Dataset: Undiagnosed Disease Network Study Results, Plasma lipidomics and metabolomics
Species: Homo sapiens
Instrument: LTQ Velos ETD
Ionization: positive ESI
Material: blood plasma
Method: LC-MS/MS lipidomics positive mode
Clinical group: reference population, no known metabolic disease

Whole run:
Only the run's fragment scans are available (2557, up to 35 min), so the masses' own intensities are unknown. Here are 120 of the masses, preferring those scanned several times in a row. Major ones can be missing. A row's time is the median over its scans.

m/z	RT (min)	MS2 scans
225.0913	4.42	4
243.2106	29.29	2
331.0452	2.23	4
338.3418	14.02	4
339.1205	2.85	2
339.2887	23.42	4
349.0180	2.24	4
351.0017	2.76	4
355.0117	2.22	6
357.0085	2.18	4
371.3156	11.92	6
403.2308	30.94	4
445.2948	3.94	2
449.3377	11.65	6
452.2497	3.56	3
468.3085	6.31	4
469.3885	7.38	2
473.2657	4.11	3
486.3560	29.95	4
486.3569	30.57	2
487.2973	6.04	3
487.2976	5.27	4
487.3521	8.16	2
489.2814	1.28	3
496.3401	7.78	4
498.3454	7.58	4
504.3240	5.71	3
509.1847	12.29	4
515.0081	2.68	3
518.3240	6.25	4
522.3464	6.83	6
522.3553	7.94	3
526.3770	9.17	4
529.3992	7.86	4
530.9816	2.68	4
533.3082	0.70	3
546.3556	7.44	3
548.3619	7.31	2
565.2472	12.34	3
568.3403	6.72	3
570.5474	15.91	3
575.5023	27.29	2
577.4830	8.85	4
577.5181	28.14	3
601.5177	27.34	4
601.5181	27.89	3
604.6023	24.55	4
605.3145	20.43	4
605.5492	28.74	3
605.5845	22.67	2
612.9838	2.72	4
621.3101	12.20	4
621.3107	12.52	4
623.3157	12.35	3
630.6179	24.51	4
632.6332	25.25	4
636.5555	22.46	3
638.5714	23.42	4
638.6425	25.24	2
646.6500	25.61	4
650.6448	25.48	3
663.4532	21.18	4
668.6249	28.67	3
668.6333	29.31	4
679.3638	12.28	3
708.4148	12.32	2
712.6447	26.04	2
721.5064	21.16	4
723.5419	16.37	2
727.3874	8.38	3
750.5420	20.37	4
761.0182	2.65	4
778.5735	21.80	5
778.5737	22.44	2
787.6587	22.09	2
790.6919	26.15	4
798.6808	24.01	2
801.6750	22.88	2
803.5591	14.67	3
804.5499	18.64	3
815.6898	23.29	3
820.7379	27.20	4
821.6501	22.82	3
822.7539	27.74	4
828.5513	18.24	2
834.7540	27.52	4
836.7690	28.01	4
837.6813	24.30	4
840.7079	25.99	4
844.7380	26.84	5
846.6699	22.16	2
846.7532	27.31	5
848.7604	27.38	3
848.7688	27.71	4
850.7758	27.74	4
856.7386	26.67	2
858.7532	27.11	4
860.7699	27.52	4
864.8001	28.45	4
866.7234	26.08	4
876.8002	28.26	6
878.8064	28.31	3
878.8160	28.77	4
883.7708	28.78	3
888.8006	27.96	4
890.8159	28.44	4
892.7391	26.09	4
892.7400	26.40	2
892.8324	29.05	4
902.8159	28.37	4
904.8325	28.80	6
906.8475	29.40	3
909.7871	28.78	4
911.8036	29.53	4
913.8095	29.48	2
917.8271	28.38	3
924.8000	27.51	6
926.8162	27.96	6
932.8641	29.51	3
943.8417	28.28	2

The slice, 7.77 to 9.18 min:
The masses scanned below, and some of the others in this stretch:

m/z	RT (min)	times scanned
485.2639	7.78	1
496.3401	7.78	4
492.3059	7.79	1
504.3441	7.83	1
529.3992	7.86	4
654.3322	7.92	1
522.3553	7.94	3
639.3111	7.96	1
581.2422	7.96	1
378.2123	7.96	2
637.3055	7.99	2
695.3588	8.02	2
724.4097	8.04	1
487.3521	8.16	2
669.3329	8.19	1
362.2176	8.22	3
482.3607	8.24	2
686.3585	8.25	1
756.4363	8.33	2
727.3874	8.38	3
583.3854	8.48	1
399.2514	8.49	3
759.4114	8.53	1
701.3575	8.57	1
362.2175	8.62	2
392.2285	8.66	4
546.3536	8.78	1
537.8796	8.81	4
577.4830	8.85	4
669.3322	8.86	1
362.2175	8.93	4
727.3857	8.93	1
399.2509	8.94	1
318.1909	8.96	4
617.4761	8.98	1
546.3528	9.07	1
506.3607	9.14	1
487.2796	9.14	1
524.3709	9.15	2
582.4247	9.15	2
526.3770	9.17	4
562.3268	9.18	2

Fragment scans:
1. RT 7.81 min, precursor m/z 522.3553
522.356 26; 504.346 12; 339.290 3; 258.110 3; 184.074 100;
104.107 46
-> lysophosphatidylcholine; LPC 18:1; C26H52NO7P; [M+H]+. The chain is known only by its carbons and double bonds.
Assigned peaks: 522.356 precursor; 504.346 C26H51NO6P+ (H2O lost); 184.074 C5H15NO4P+; 104.107 C5H14NO+

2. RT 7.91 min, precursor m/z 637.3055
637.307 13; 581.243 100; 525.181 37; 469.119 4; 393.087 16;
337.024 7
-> Tentative composition C33H51O8P2+. This ion alone may not settle the call. Estimated probability 0.70.
Assigned peaks: 637.307 precursor; 581.243 C29H43O8P2+ (C4H8 lost); 525.181 C25H35O8P2+; 469.119 C21H27O8P2+; 393.087 C15H23O8P2+; 337.024 C11H15O8P2+

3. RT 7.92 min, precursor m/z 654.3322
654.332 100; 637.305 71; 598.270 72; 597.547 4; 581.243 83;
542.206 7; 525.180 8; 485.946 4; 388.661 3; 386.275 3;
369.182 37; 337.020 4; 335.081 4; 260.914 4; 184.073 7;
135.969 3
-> Tentative composition C33H54NO8P2+. A better scan would help confirm this. Estimated probability 0.78.
Assigned peaks: 654.332 precursor; 637.305 C33H51O8P2+ (NH3 lost); 598.270 C29H46NO8P2+ (C4H8 lost); 581.243 C29H43O8P2+ (C4H11N lost); 542.206 C25H38NO8P2+; 525.180 C25H35O8P2+; 369.182 C19H30O5P+; 335.081 C13H21O6P2+; 184.073 C5H15NO4P+

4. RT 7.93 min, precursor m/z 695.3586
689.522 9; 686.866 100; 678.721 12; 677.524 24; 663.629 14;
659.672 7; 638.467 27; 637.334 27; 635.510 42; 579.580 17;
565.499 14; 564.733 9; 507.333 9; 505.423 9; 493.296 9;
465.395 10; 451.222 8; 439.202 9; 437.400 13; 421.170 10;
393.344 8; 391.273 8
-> Tentative composition C35H57N2O8P2+. This ion alone may not settle the call.

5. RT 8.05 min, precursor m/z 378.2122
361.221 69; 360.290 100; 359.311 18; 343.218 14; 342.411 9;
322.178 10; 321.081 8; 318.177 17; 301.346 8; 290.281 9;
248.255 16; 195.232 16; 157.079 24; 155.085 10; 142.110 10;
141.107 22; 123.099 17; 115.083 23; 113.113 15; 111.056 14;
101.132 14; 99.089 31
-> Low-mass fragments fit 111.056 C5H7N2O+, 101.132 C7H17+.

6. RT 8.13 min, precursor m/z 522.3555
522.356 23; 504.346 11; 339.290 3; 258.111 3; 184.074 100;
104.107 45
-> [M+H]+ of LPC 18:1, C26H52NO7P (rule-based lipid annotation). Double-bond position and branching are not determined.
Assigned peaks: 522.356 precursor; 504.346 C26H51NO6P+ (H2O lost); 184.074 C5H15NO4P+; 104.107 C5H14NO+

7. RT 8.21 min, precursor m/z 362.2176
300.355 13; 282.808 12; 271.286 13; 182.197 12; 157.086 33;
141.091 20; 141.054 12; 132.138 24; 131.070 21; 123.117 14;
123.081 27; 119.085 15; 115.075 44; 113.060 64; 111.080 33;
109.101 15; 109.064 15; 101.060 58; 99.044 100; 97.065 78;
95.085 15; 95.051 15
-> The ion is C17H32NO7+. Estimated probability 0.97.
Assigned peaks: 157.086 C8H13O3+; 141.091 C8H13O2+; 141.054 C7H9O3+; 131.070 C6H11O3+; 123.117 C9H15+; 123.081 C8H11O+; 119.085 C9H11+; 115.075 C6H11O2+; 113.060 C6H9O2+; 111.080 C7H11O+; 109.101 C8H13+; 109.064 C7H9O+; 101.060 C5H9O2+; 99.044 C5H7O2+; 97.065 C6H9O+; 95.085 C7H11+

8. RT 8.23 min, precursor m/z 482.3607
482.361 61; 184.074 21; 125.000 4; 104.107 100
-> Probably LPC O-16:0, C24H52NO6P, as [M+H]+. Estimated probability 0.84.
Assigned peaks: 482.361 precursor; 184.074 C5H15NO4P+; 125.000 C2H6O4P+; 104.107 C5H14NO+

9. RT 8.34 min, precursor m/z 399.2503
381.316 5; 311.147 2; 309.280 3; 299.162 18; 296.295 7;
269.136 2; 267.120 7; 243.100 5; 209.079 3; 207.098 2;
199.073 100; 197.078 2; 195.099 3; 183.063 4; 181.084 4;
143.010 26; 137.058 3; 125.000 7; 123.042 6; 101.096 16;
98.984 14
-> [M+H]+ of C18H39O7P. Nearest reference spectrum Tri(butoxyethyl)phosphate, CCCCOCCOP(=O)(OCCOCCCC)OCCOCCCC; the fit is partial, so an isomer is as likely.
Assigned peaks: 299.162 C12H28O6P+; 243.100 C8H20O6P+; 199.073 C6H16O5P+; 143.010 C2H8O5P+; 125.000 C2H6O4P+

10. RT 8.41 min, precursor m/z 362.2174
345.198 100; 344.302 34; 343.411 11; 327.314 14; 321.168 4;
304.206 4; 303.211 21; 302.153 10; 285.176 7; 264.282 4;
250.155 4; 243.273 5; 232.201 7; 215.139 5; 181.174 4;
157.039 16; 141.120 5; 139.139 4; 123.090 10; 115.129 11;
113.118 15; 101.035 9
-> The ion is C17H32NO7+. A better scan would help confirm this.

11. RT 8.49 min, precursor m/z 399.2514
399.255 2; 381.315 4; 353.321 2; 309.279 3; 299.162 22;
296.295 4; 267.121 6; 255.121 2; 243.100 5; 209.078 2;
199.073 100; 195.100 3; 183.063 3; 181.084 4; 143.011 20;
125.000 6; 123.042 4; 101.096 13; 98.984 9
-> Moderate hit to Tri(butoxyethyl)phosphate, CCCCOCCOP(=O)(OCCOCCCC)OCCOCCCC; C18H39O7P as [M+H]+. The formula is firmer than the structure.
Assigned peaks: 399.255 precursor; 299.162 C12H28O6P+; 243.100 C8H20O6P+; 199.073 C6H16O5P+; 143.011 C2H8O5P+; 125.000 C2H6O4P+; 101.096 C6H13O+; 98.984 H4O4P+

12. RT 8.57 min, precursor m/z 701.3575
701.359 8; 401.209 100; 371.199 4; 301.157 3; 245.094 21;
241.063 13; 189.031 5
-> Tentative composition C35H59O10P2+. Estimated probability 0.75.
Assigned peaks: 701.359 precursor; 401.209 C20H34O6P+; 245.094 C11H18O4P+; 241.063 C11H14O4P+; 189.031 C7H10O4P+

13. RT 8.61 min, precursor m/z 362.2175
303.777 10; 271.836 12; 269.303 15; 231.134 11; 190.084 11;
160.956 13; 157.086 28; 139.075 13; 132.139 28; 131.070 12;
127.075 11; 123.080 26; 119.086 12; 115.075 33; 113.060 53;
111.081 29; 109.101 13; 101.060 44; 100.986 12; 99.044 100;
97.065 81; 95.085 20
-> The ion is C17H32NO7+. Estimated probability 0.97.
Assigned peaks: 157.086 C8H13O3+; 139.075 C8H11O2+; 131.070 C6H11O3+; 127.075 C7H11O2+; 123.080 C8H11O+; 119.086 C9H11+; 115.075 C6H11O2+; 113.060 C6H9O2+; 111.081 C7H11O+; 109.101 C8H13+; 101.060 C5H9O2+; 99.044 C5H7O2+; 97.065 C6H9O+; 95.085 C7H11+

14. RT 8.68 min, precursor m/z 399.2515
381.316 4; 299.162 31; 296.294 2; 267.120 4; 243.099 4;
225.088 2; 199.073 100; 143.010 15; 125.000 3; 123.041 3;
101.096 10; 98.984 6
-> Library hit: Tri(butoxyethyl)phosphate; C18H39O7P; [M+H]+; CCCCOCCOP(=O)(OCCOCCCC)OCCOCCCC. Stereochemistry is not determined.
Assigned peaks: 299.162 C12H28O6P+ (piece *OP(=O)(OCCOCCCC)OCCOCCCC); 243.099 C8H20O6P+; 225.088 C8H18O5P+; 199.073 C6H16O5P+; 143.010 C2H8O5P+; 125.000 C2H6O4P+; 101.096 C6H13O+ (piece *CCOCCCC); 98.984 H4O4P+

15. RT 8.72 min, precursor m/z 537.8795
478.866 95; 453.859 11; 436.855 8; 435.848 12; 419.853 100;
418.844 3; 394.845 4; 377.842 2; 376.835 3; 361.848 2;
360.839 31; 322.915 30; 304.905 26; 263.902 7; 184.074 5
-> Reads as inorganic or metal-containing ion. Estimated probability 0.80.

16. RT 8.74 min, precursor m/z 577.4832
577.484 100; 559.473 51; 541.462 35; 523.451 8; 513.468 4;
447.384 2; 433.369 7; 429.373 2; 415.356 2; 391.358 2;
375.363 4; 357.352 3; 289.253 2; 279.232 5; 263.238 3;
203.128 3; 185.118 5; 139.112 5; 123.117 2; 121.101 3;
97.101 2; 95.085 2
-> The ion is C36H65O5+. Estimated probability 0.99.
Assigned peaks: 577.484 precursor; 559.473 C36H63O4+ (H2O lost); 541.462 C36H61O3+ (2 H2O lost); 523.451 C36H59O2+ (3 H2O lost); 513.468 C35H61O2+ (CH2O2 + H2O lost); 433.369 C28H49O3+; 429.373 C29H49O2+; 415.356 C28H47O2+; 391.358 C26H47O2+; 375.363 C26H47O+; 357.352 C26H45+; 289.253 C20H33O+; 279.232 C18H31O2+; 263.238 C18H31O+; 203.128 C10H19O4+; 185.118 C10H17O3+; 139.112 C9H15O+; 121.101 C9H13+; 95.085 C7H11+

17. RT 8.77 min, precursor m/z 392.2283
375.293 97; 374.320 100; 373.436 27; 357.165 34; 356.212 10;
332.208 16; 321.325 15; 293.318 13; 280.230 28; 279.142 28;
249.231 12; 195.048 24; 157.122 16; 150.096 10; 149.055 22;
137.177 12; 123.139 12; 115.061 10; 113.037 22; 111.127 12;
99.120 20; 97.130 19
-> Tentative composition C18H34NO8+. A better scan would help confirm this.

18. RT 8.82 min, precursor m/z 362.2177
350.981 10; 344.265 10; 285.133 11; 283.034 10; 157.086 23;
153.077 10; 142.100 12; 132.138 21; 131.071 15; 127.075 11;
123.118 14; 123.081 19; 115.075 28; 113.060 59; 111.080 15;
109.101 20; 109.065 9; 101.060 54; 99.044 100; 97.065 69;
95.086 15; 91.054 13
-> The ion is C17H32NO7+. Estimated probability 0.97.
Assigned peaks: 285.133 C14H21O6+; 157.086 C8H13O3+; 131.071 C6H11O3+; 127.075 C7H11O2+; 123.081 C8H11O+; 115.075 C6H11O2+; 113.060 C6H9O2+; 111.080 C7H11O+; 109.101 C8H13+; 109.065 C7H9O+; 101.060 C5H9O2+; 99.044 C5H7O2+; 97.065 C6H9O+; 95.086 C7H11+; 91.054 C7H7+

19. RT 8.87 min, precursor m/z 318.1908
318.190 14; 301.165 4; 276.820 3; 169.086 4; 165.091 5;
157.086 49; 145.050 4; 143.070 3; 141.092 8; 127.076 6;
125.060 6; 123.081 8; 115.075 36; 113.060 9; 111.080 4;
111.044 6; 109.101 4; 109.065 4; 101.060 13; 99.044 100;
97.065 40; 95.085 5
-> The ion is C15H28NO6+. Estimated probability 0.99.
Assigned peaks: 318.190 precursor; 301.165 C15H25O6+ (NH3 lost); 169.086 C9H13O3+; 165.091 C10H13O2+; 157.086 C8H13O3+; 145.050 C6H9O4+; 141.092 C8H13O2+; 127.076 C7H11O2+; 125.060 C7H9O2+; 123.081 C8H11O+; 115.075 C6H11O2+; 113.060 C6H9O2+; 111.044 C6H7O2+; 109.065 C7H9O+; 101.060 C5H9O2+; 99.044 C5H7O2+; 97.065 C6H9O+; 95.085 C7H11+

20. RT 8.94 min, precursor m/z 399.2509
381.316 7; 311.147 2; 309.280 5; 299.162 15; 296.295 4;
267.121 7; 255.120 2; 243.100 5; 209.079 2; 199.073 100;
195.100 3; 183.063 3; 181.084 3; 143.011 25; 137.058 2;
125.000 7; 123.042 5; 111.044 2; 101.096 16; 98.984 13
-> C18H39O7P, [M+H]+: Tri(butoxyethyl)phosphate or an isomer (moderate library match). CCCCOCCOP(=O)(OCCOCCCC)OCCOCCCC.
Assigned peaks: 299.162 C12H28O6P+; 243.100 C8H20O6P+; 199.073 C6H16O5P+; 143.011 C2H8O5P+; 125.000 C2H6O4P+

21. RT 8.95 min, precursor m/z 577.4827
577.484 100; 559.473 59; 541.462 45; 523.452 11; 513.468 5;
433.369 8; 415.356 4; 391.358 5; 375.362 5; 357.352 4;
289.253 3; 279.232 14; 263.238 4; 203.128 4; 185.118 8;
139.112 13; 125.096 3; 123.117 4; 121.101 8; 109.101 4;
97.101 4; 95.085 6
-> The ion is C36H65O5+. Estimated probability 0.99.
Assigned peaks: 577.484 precursor; 559.473 C36H63O4+ (H2O lost); 541.462 C36H61O3+ (2 H2O lost); 523.452 C36H59O2+ (3 H2O lost); 513.468 C35H61O2+ (CH2O2 + H2O lost); 433.369 C28H49O3+; 415.356 C28H47O2+; 391.358 C26H47O2+; 375.362 C26H47O+; 357.352 C26H45+; 289.253 C20H33O+; 279.232 C18H31O2+; 263.238 C18H31O+; 203.128 C10H19O4+; 185.118 C10H17O3+; 139.112 C9H15O+; 125.096 C8H13O+; 123.117 C9H15+; 121.101 C9H13+; 109.101 C8H13+; 97.101 C7H13+; 95.085 C7H11+

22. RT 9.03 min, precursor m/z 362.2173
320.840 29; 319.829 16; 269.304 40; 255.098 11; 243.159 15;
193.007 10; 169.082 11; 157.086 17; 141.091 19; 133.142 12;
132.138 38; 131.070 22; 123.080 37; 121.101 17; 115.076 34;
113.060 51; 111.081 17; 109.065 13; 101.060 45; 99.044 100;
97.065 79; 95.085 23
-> The ion is C17H32NO7+. Estimated probability 0.97.
Assigned peaks: 243.159 C13H23O4+; 157.086 C8H13O3+; 141.091 C8H13O2+; 131.070 C6H11O3+; 123.080 C8H11O+; 121.101 C9H13+; 115.076 C6H11O2+; 113.060 C6H9O2+; 111.081 C7H11O+; 109.065 C7H9O+; 101.060 C5H9O2+; 99.044 C5H7O2+; 97.065 C6H9O+; 95.085 C7H11+

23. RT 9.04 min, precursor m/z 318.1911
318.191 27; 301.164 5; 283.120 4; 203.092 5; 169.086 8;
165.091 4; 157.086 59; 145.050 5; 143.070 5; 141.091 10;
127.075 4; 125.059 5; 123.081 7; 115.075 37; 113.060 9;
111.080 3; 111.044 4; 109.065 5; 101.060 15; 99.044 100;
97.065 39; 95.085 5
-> The ion is C15H28NO6+. Estimated probability 0.99.
Assigned peaks: 318.191 precursor; 301.164 C15H25O6+ (NH3 lost); 203.092 C9H15O5+; 169.086 C9H13O3+; 157.086 C8H13O3+; 145.050 C6H9O4+; 143.070 C7H11O3+; 141.091 C8H13O2+; 125.059 C7H9O2+; 123.081 C8H11O+; 115.075 C6H11O2+; 113.060 C6H9O2+; 111.044 C6H7O2+; 109.065 C7H9O+; 101.060 C5H9O2+; 99.044 C5H7O2+; 97.065 C6H9O+; 95.085 C7H11+

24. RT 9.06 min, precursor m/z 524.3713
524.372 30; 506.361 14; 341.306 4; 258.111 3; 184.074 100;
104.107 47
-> Fragments are those of a lysophosphatidylcholine. Mass fits LPC 18:0, C26H54NO7P, as [M+H]+. The spectrum gives chain length, not branching or attachment site.
Assigned peaks: 524.372 precursor; 506.361 C26H53NO6P+ (H2O lost); 184.074 C5H15NO4P+; 104.107 C5H14NO+

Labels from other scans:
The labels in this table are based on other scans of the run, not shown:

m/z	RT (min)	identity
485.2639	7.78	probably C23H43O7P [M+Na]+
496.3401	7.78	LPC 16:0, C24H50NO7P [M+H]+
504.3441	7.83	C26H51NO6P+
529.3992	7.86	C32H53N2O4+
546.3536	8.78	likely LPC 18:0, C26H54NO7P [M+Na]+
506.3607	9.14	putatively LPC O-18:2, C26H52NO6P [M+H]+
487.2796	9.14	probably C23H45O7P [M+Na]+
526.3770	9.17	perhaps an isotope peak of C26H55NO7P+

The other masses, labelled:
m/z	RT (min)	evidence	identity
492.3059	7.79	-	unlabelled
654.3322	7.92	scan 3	tentatively C33H54NO8P2+
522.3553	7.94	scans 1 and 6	LPC 18:1, C26H52NO7P [M+H]+
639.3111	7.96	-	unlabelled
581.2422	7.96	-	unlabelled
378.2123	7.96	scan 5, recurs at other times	unlabelled (perhaps background, or a peak's tail)
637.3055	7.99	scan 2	tentatively C33H51O8P2+
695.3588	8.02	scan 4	tentatively C35H57N2O8P2+
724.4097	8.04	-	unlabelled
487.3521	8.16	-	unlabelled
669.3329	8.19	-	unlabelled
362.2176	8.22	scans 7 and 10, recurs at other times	C17H32NO7+ (perhaps background, or a peak's tail)
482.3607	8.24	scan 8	likely LPC O-16:0, C24H52NO6P [M+H]+
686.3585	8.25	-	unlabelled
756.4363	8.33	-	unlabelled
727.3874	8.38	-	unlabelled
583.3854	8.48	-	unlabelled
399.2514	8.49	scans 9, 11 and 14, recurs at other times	putatively Tri(butoxyethyl)phosphate, C18H39O7P [M+H]+, usually a lab contaminant (perhaps background, or a peak's tail)
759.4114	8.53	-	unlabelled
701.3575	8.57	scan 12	tentatively C35H59O10P2+
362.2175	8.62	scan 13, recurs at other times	C17H32NO7+ (perhaps background, or a peak's tail)
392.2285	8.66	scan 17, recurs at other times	tentatively C18H34NO8+ (perhaps background, or a peak's tail)
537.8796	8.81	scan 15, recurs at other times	probably an inorganic or metal-containing ion (perhaps background, or a peak's tail)
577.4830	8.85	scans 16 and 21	C36H65O5+
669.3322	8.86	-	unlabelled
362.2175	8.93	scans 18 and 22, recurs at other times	C17H32NO7+ (perhaps background, or a peak's tail)
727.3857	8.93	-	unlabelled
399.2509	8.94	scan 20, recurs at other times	tentatively Tri(butoxyethyl)phosphate or an isomer, C18H39O7P [M+H]+, usually a lab contaminant (perhaps background, or a peak's tail)
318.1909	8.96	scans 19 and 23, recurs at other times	C15H28NO6+ (perhaps background, or a peak's tail)
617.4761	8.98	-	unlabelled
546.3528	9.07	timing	probably [M+Na]+ of the molecule that gives 524.3709 (LPC 18:0)
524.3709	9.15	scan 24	LPC 18:0, C26H54NO7P [M+H]+
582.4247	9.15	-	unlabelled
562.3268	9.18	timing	probably [M+K]+ of the molecule that gives 524.3709 (LPC 18:0)

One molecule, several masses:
- At 9.15 min, 3 masses probably come from one molecule, LPC 18:0 (C26H54NO7P): 524.3709 [M+H]+, 546.3528 [M+Na]+ and 562.3268 [M+K]+.